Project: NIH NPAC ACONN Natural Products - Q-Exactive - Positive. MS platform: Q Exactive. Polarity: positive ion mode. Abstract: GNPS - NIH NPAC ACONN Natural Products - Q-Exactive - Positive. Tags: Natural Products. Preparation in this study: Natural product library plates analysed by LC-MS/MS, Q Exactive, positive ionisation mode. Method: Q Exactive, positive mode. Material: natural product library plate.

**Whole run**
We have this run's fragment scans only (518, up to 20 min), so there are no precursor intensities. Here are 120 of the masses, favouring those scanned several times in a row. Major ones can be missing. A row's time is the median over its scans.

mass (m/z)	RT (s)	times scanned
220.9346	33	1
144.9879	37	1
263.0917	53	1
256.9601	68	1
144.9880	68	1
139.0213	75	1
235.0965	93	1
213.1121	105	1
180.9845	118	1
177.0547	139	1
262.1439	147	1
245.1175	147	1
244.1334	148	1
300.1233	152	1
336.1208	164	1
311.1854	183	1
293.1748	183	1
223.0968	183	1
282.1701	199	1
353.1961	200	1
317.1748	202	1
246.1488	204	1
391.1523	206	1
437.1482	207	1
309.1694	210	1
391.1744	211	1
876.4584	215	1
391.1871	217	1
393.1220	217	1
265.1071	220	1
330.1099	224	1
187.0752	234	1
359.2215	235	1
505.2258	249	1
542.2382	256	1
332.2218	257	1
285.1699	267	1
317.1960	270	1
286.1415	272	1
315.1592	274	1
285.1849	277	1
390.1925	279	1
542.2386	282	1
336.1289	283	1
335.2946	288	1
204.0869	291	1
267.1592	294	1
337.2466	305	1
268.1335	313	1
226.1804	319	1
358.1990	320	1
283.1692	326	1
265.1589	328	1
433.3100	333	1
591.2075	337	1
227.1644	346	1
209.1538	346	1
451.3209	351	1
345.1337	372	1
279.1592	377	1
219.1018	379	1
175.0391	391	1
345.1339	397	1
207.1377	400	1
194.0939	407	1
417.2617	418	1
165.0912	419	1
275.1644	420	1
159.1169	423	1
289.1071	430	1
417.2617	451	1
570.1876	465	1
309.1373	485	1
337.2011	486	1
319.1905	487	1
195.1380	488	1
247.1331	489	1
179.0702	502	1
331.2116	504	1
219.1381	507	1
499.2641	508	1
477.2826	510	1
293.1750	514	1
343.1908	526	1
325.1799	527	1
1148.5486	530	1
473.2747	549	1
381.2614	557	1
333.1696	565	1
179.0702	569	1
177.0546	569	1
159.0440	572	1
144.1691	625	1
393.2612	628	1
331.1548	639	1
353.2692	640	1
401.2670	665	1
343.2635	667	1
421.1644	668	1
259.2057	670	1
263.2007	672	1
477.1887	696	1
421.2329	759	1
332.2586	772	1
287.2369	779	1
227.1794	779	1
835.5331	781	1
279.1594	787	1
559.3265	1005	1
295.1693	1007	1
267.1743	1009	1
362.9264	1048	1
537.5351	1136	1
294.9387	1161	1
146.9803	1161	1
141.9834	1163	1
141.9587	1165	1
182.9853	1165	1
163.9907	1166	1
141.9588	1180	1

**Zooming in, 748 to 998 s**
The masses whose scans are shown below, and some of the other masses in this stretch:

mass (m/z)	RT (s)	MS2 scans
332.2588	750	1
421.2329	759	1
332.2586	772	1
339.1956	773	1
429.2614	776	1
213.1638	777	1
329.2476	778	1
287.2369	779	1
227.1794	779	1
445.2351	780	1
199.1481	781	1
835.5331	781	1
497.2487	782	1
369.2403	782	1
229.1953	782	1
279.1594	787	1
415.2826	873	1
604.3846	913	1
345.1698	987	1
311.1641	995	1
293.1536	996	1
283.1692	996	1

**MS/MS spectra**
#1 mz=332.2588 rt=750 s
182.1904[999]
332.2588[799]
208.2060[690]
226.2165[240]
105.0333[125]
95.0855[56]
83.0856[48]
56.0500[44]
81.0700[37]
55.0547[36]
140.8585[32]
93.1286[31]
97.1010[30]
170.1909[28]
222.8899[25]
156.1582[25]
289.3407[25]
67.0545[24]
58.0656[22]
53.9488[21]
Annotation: Ion formula C21H34NO2+; adduct and structure open. (p = 0.98).
Peaks: 56.0500: C3H6N+; 83.0856: C6H11+; 95.0855: C7H11+; 105.0333: C7H5O+; 182.1904: C12H24N+; 208.2060: C14H26N+; 226.2165: C14H28NO+; 332.2588: C21H34NO2+ (precursor)

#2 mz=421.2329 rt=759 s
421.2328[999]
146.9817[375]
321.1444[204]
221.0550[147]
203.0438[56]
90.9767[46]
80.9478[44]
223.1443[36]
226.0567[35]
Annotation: Ion C18H39NaO7P+, likely [M+Na]+ of C18H39O7P; structure open. (p = 0.98). Likely class: Organic phosphoric acids and derivatives.
Peaks: 146.9817: C2H5NaO4P+; 203.0438: C6H13NaO4P+; 221.0550: C6H15NaO5P+; 321.1444: C12H27NaO6P+; 421.2328: C18H39NaO7P+ (precursor)
Ranked candidates for C18H39O7P [M+Na]+: Tri(butoxyethyl)phosphate, CCCCOCCOP(=O)(OCCOCCCC)OCCOCCCC 0.17; something else 0.83

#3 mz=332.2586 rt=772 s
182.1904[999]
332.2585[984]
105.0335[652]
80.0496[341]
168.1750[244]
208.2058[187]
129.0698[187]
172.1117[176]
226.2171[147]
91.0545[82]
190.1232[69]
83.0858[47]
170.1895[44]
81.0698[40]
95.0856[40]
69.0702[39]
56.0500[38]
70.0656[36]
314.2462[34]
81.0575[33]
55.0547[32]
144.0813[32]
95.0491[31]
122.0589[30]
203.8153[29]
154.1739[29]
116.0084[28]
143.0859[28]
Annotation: Ion formula C21H34NO2+; adduct and structure open. (p = 0.99).
Peaks: 80.0496: C5H6N+; 83.0858: C6H11+; 91.0545: C7H7+; 105.0335: C7H5O+; 129.0698: C10H9+; 168.1750: C11H22N+; 170.1895: C11H24N+; 172.1117: C12H14N+; 182.1904: C12H24N+; 190.1232: C12H16NO+; 208.2058: C14H26N+; 226.2171: C14H28NO+; 332.2585: C21H34NO2+ (precursor)

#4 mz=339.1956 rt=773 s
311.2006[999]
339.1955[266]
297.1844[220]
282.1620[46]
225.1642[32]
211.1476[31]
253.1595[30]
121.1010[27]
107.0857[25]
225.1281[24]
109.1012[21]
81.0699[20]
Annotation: Ion formula C22H27O3+; adduct and structure open. (p = 0.99).
Peaks: 297.1844: C20H25O2+ (C2H2O lost); 311.2006: C21H27O2+ (CO lost); 339.1955: C22H27O3+ (precursor)

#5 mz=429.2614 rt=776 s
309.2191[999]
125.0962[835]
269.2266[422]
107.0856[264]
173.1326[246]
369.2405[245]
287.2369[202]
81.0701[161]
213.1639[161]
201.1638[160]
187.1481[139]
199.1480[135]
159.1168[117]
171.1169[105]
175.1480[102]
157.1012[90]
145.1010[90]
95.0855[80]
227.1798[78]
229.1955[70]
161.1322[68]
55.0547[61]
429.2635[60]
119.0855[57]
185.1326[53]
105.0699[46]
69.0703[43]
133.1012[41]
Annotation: Tentative composition C24H38NaO5+. (p = 0.79).
Peaks: 55.0547: C4H7+; 69.0703: C5H9+; 81.0701: C6H9+; 95.0855: C7H11+; 105.0699: C8H9+; 107.0856: C8H11+; 119.0855: C9H11+; 125.0962: C8H13O+; 133.1012: C10H13+; 145.1010: C11H13+; 157.1012: C12H13+; 159.1168: C12H15+; 161.1322: C12H17+; 171.1169: C13H15+; 173.1326: C13H17+; 175.1480: C13H19+; 185.1326: C14H17+; 187.1481: C14H19+; 199.1480: C15H19+; 201.1638: C15H21+; 213.1639: C16H21+; 227.1798: C17H23+; 229.1955: C17H25+; 269.2266: C20H29+; 287.2369: C20H31O+; 309.2191: C20H30NaO+; 369.2405: C22H34NaO3+ (C2H4O2 lost); 429.2635: C24H38NaO5+ (precursor)

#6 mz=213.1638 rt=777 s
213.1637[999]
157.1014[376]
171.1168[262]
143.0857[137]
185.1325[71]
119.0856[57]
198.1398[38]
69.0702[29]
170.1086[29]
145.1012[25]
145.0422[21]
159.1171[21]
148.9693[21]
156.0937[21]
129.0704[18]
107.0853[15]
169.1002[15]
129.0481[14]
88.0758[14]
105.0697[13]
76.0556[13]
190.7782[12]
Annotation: Ion formula C16H21+; adduct and structure open. (p = 1.00).
Peaks: 69.0702: C5H9+; 107.0853: C8H11+; 119.0856: C9H11+ (C7H10 lost); 129.0704: C10H9+ (C6H12 lost); 143.0857: C11H11+ (C5H10 lost); 145.1012: C11H13+ (C5H8 lost); 157.1014: C12H13+ (C4H8 lost); 159.1171: C12H15+ (C4H6 lost); 171.1168: C13H15+ (C3H6 lost); 185.1325: C14H17+ (C2H4 lost); 198.1398: C15H18+•; 213.1637: C16H21+ (precursor)

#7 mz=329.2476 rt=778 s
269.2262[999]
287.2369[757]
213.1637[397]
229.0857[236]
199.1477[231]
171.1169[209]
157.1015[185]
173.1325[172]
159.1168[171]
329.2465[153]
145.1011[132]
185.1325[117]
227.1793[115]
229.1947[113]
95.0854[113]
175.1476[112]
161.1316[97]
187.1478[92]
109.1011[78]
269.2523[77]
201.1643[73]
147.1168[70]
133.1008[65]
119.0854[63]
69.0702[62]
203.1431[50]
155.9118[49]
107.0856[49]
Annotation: Ion formula C22H33O2+; adduct and structure open. (p = 1.00).
Peaks: 69.0702: C5H9+; 95.0854: C7H11+; 107.0856: C8H11+; 109.1011: C8H13+; 119.0854: C9H11+; 133.1008: C10H13+; 145.1011: C11H13+; 147.1168: C11H15+; 157.1015: C12H13+; 159.1168: C12H15+; 161.1316: C12H17+; 171.1169: C13H15+; 173.1325: C13H17+; 175.1476: C13H19+; 185.1325: C14H17+; 187.1478: C14H19+; 199.1477: C15H19+; 201.1643: C15H21+; 203.1431: C14H19O+; 213.1637: C16H21+; 227.1793: C17H23+; 229.1947: C17H25+; 269.2262: C20H29+ (C2H4O2 lost); 287.2369: C20H31O+ (C2H2O lost); 329.2465: C22H33O2+ (precursor)

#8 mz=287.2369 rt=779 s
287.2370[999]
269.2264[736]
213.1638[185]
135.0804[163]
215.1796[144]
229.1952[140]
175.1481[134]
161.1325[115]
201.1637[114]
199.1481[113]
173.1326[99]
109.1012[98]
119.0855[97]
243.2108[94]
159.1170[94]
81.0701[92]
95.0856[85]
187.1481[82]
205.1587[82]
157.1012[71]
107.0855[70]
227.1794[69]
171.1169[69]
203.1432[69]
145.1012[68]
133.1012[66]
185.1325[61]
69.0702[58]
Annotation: Ion formula C20H31O+; adduct and structure open. (p = 1.00).
Peaks: 69.0702: C5H9+; 81.0701: C6H9+; 95.0856: C7H11+; 107.0855: C8H11+; 109.1012: C8H13+; 119.0855: C9H11+; 133.1012: C10H13+; 135.0804: C9H11O+; 145.1012: C11H13+; 157.1012: C12H13+; 159.1170: C12H15+; 161.1325: C12H17+; 171.1169: C13H15+; 173.1326: C13H17+; 175.1481: C13H19+; 185.1325: C14H17+; 187.1481: C14H19+; 199.1481: C15H19+ (C5H12O lost); 201.1637: C15H21+ (C5H10O lost); 203.1432: C14H19O+ (C6H12 lost); 205.1587: C14H21O+ (C6H10 lost); 213.1638: C16H21+ (C4H10O lost); 215.1796: C16H23+ (C4H8O lost); 227.1794: C17H23+ (C3H8O lost); 229.1952: C17H25+ (C3H6O lost); 243.2108: C18H27+ (C2H4O lost); 269.2264: C20H29+ (H2O lost); 287.2370: C20H31O+ (precursor)

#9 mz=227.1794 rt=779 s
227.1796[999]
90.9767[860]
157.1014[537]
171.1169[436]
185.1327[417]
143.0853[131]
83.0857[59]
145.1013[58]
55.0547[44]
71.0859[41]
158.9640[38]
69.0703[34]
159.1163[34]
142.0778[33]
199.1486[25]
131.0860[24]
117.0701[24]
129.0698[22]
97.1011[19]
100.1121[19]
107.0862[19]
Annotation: Ion formula C17H23+; adduct and structure open. (p = 1.00).
Peaks: 55.0547: C4H7+; 71.0859: C5H11+; 83.0857: C6H11+; 143.0853: C11H11+ (C6H12 lost); 145.1013: C11H13+ (C6H10 lost); 157.1014: C12H13+ (C5H10 lost); 171.1169: C13H15+ (C4H8 lost); 185.1327: C14H17+ (C3H6 lost); 227.1796: C17H23+ (precursor)

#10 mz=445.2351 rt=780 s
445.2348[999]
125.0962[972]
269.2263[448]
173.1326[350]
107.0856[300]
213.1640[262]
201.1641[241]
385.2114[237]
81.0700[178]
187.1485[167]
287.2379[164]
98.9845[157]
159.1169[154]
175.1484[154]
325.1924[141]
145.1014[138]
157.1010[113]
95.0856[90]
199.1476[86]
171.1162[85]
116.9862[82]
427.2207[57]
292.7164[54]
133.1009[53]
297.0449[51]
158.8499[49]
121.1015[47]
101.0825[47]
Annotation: Formula candidates: C22H38O7P+ 0.86; C27H34NaO4+ 0.11. If right, neutral C22H37O7P, [M+H]+. Under C22H38O7P+: fragment formulas: 325.1924 C18H30O3P+, 287.2379 C20H31O+, 269.2263 C20H29+, 213.1640 C16H21+, 201.1641 C15H21+, 199.1476 C15H19+, 187.1485 C14H19+, 175.1484 C13H19+, 173.1326 C13H17+, 171.1162 C13H15+, 159.1169 C12H15+, 157.1010 C12H13+, 145.1014 C11H13+, 133.1009 C10H13+, 125.0962 C8H13O+, 121.1015 C9H13+, 107.0856 C8H11+, 98.9845 H4O4P+, 95.0856 C7H11+, 81.0700 C6H9+.

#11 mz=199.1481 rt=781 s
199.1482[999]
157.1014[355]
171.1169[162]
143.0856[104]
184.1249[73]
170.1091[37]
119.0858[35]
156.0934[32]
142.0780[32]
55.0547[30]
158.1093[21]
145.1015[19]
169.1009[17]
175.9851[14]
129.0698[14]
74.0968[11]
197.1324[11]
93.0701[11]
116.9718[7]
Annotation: Ion formula C15H19+; adduct and structure open. (p = 1.00).
Peaks: 55.0547: C4H7+; 119.0858: C9H11+ (C6H8 lost); 143.0856: C11H11+ (C4H8 lost); 145.1015: C11H13+ (C4H6 lost); 157.1014: C12H13+ (C3H6 lost); 169.1009: C13H13+ (C2H6 lost); 170.1091: C13H14+•; 171.1169: C13H15+ (C2H4 lost); 184.1249: C14H16+•; 199.1482: C15H19+ (precursor)

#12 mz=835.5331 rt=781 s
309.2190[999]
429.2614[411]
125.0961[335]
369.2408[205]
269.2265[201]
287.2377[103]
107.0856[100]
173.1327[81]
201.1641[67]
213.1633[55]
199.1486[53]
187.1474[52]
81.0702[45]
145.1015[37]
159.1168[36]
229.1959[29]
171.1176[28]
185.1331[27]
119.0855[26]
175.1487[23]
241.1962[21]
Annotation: Small ions: 173.1327 C13H17+, 125.0961 C8H13O+, 107.0856 C8H11+.

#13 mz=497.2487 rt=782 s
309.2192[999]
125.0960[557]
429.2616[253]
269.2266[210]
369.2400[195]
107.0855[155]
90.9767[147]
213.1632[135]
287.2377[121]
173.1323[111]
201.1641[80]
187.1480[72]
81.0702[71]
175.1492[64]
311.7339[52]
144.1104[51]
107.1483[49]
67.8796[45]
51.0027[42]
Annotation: Small ions: 173.1323 C13H17+, 125.0960 C8H13O+, 107.0855 C8H11+, 81.0702 C6H9+.

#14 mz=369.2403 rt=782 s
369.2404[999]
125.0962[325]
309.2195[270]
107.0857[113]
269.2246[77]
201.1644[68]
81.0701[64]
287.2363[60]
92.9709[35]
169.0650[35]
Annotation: Tentative composition C22H34NaO3+. (p = 0.82).
Peaks: 81.0701: C6H9+; 107.0857: C8H11+; 125.0962: C8H13O+; 169.0650: C12H9O+; 201.1644: C15H21+; 287.2363: C20H31O+ (C2H3NaO2 lost); 309.2195: C20H30NaO+ (C2H4O2 lost); 369.2404: C22H34NaO3+ (precursor)

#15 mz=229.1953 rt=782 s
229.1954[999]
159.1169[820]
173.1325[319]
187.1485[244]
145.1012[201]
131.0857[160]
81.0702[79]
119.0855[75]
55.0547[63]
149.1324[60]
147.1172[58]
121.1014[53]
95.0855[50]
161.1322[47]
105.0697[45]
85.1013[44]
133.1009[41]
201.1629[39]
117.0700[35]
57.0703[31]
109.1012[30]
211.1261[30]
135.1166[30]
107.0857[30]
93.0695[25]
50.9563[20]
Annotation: Ion formula C17H25+; adduct and structure open. (p = 0.99).
Peaks: 55.0547: C4H7+; 81.0702: C6H9+; 85.1013: C6H13+; 95.0855: C7H11+; 105.0697: C8H9+; 117.0700: C9H9+; 119.0855: C9H11+; 121.1014: C9H13+; 131.0857: C10H11+ (C7H14 lost); 133.1009: C10H13+ (C7H12 lost); 145.1012: C11H13+ (C6H12 lost); 147.1172: C11H15+ (C6H10 lost); 149.1324: C11H17+ (C6H8 lost); 159.1169: C12H15+ (C5H10 lost); 161.1322: C12H17+ (C5H8 lost); 173.1325: C13H17+ (C4H8 lost); 187.1485: C14H19+ (C3H6 lost); 201.1629: C15H21+ (C2H4 lost); 229.1954: C17H25+ (precursor)

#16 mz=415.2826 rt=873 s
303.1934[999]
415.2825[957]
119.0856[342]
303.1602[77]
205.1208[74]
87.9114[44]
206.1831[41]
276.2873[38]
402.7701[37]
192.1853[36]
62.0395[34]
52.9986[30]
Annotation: Tentative composition C24H40NaO4+. (p = 0.88).
Peaks: 119.0856: C9H11+; 205.1208: C11H18NaO2+; 303.1934: C17H28NaO3+; 415.2825: C24H40NaO4+ (precursor)

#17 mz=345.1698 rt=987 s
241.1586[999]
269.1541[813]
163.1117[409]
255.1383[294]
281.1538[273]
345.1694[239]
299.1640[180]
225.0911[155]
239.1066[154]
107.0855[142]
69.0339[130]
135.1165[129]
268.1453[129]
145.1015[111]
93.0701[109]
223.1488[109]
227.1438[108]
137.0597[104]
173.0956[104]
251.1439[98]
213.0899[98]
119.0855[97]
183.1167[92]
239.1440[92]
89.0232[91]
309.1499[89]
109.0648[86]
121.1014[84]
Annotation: Ion formula C20H25O5+; adduct and structure open. (p = 1.00).
Peaks: 69.0339: C4H5O+; 89.0232: C3H5O3+; 93.0701: C7H9+; 107.0855: C8H11+; 109.0648: C7H9O+; 119.0855: C9H11+; 121.1014: C9H13+; 135.1165: C10H15+; 137.0597: C8H9O2+; 145.1015: C11H13+; 163.1117: C11H15O+; 173.0956: C12H13O+; 183.1167: C14H15+; 223.1488: C17H19+; 225.0911: C15H13O2+; 227.1438: C16H19O+; 239.1066: C16H15O2+; 239.1440: C17H19O+; 241.1586: C17H21O+; 251.1439: C18H19O+ (C2H6O4 lost); 255.1383: C17H19O2+ (C3H6O3 lost); 268.1453: C18H20O2+•; 269.1541: C18H21O2+ (C2H4O3 lost); 281.1538: C19H21O2+ (CH2O2 + H2O lost); 299.1640: C19H23O3+ (CH2O2 lost); 345.1694: C20H25O5+ (precursor)

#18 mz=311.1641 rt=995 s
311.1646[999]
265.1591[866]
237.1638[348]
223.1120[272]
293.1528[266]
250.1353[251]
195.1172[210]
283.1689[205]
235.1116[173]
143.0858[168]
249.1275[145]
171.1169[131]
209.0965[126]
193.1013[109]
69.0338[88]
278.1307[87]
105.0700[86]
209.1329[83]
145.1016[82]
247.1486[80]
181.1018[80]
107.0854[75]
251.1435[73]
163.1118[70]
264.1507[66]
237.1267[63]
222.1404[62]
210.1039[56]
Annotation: Ion formula C20H23O3+; adduct and structure open. (p = 0.99).
Peaks: 69.0338: C4H5O+; 105.0700: C8H9+; 107.0854: C8H11+; 143.0858: C11H11+; 145.1016: C11H13+; 163.1118: C11H15O+; 171.1169: C13H15+; 181.1018: C14H13+; 193.1013: C15H13+; 195.1172: C15H15+; 209.0965: C15H13O+; 209.1329: C16H17+; 223.1120: C16H15O+ (C4H8O2 lost); 235.1116: C17H15O+ (C3H8O2 lost); 237.1267: C17H17O+ (C3H6O2 lost); 237.1638: C18H21+ (C2H2O3 lost); 247.1486: C19H19+ (CH2O2 + H2O lost); 249.1275: C18H17O+ (C2H6O2 lost); 250.1353: C18H18O+•; 251.1435: C18H19O+ (C2H4O2 lost); 265.1591: C19H21O+ (CH2O2 lost); 278.1307: C19H18O2+•; 283.1689: C19H23O2+ (CO lost); 293.1528: C20H21O2+ (H2O lost); 311.1646: C20H23O3+ (precursor)

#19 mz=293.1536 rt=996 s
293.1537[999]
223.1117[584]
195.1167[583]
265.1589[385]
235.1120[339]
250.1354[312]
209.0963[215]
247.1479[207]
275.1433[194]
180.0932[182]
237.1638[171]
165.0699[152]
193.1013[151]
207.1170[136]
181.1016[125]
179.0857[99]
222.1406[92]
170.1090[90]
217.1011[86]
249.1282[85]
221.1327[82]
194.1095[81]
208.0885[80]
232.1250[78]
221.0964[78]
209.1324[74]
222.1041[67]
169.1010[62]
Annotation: Ion formula C20H21O2+; adduct and structure open. (p = 0.96).
Peaks: 165.0699: C13H9+; 169.1010: C13H13+; 170.1090: C13H14+•; 179.0857: C14H11+; 180.0932: C14H12+•; 181.1016: C14H13+; 193.1013: C15H13+; 194.1095: C15H14+•; 195.1167: C15H15+ (C5H6O2 lost); 207.1170: C16H15+ (C4H6O2 lost); 208.0885: C15H12O+•; 209.0963: C15H13O+ (C5H8O lost); 209.1324: C16H17+ (C4H4O2 lost); 217.1011: C17H13+ (C3H8O2 lost); 221.0964: C16H13O+ (C4H8O lost); 221.1327: C17H17+ (C3H4O2 lost); 222.1041: C16H14O+•; 222.1406: C17H18+•; 223.1117: C16H15O+ (C4H6O lost); 232.1250: C18H16+•; 235.1120: C17H15O+ (C3H6O lost); 237.1638: C18H21+ (C2O2 lost); 247.1479: C19H19+ (CH2O2 lost); 249.1282: C18H17O+ (C2H4O lost); 250.1354: C18H18O+•; 265.1589: C19H21O+ (CO lost); 275.1433: C20H19O+ (H2O lost); 293.1537: C20H21O2+ (precursor)

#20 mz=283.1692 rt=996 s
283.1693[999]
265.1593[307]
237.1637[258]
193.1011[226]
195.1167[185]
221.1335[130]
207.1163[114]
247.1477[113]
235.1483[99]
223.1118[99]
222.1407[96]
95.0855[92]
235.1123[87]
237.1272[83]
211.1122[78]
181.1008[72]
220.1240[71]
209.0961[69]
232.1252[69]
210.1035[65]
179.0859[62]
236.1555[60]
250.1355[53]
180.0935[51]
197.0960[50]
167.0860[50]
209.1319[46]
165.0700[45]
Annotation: Ion formula C19H23O2+; adduct and structure open. (p = 0.99).
Peaks: 95.0855: C7H11+; 165.0700: C13H9+; 167.0860: C13H11+; 179.0859: C14H11+; 180.0935: C14H12+•; 181.1008: C14H13+; 193.1011: C15H13+ (C4H10O2 lost); 195.1167: C15H15+ (C4H8O2 lost); 197.0960: C14H13O+ (C5H10O lost); 207.1163: C16H15+ (C3H8O2 lost); 209.0961: C15H13O+ (C4H10O lost); 209.1319: C16H17+ (C3H6O2 lost); 210.1035: C15H14O+•; 211.1122: C15H15O+ (C4H8O lost); 220.1240: C17H16+•; 222.1407: C17H18+•; 223.1118: C16H15O+ (C3H8O lost); 232.1252: C18H16+•; 235.1123: C17H15O+; 235.1483: C18H19+ (CH4O2 lost); 236.1555: C18H20+•; 237.1272: C17H17O+ (C2H6O lost); 237.1637: C18H21+ (CH2O2 lost); 247.1477: C19H19+ (2 H2O lost); 250.1355: C18H18O+•; 265.1593: C19H21O+ (H2O lost); 283.1693: C19H23O2+ (precursor)

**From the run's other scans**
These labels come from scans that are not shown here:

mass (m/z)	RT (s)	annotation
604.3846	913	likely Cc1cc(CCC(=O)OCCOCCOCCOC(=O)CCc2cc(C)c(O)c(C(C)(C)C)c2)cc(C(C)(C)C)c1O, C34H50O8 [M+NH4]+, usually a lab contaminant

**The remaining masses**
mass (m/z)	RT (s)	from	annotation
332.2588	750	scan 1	C21H34NO2+
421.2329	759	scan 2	probably C18H39O7P [M+Na]+
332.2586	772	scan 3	C21H34NO2+
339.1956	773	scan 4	C22H27O3+
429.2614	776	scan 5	tentatively C24H38NaO5+
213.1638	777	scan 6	C16H21+
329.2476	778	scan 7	C22H33O2+
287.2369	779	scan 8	C20H31O+
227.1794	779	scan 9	C17H23+
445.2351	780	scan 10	unknown
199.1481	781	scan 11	C15H19+
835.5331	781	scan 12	unknown
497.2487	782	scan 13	unknown
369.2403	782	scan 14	tentatively C22H34NaO3+
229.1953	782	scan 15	C17H25+
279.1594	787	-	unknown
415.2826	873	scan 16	tentatively C24H40NaO4+
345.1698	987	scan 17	C20H25O5+
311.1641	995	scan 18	C20H23O3+
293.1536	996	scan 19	C20H21O2+
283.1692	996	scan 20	C19H23O2+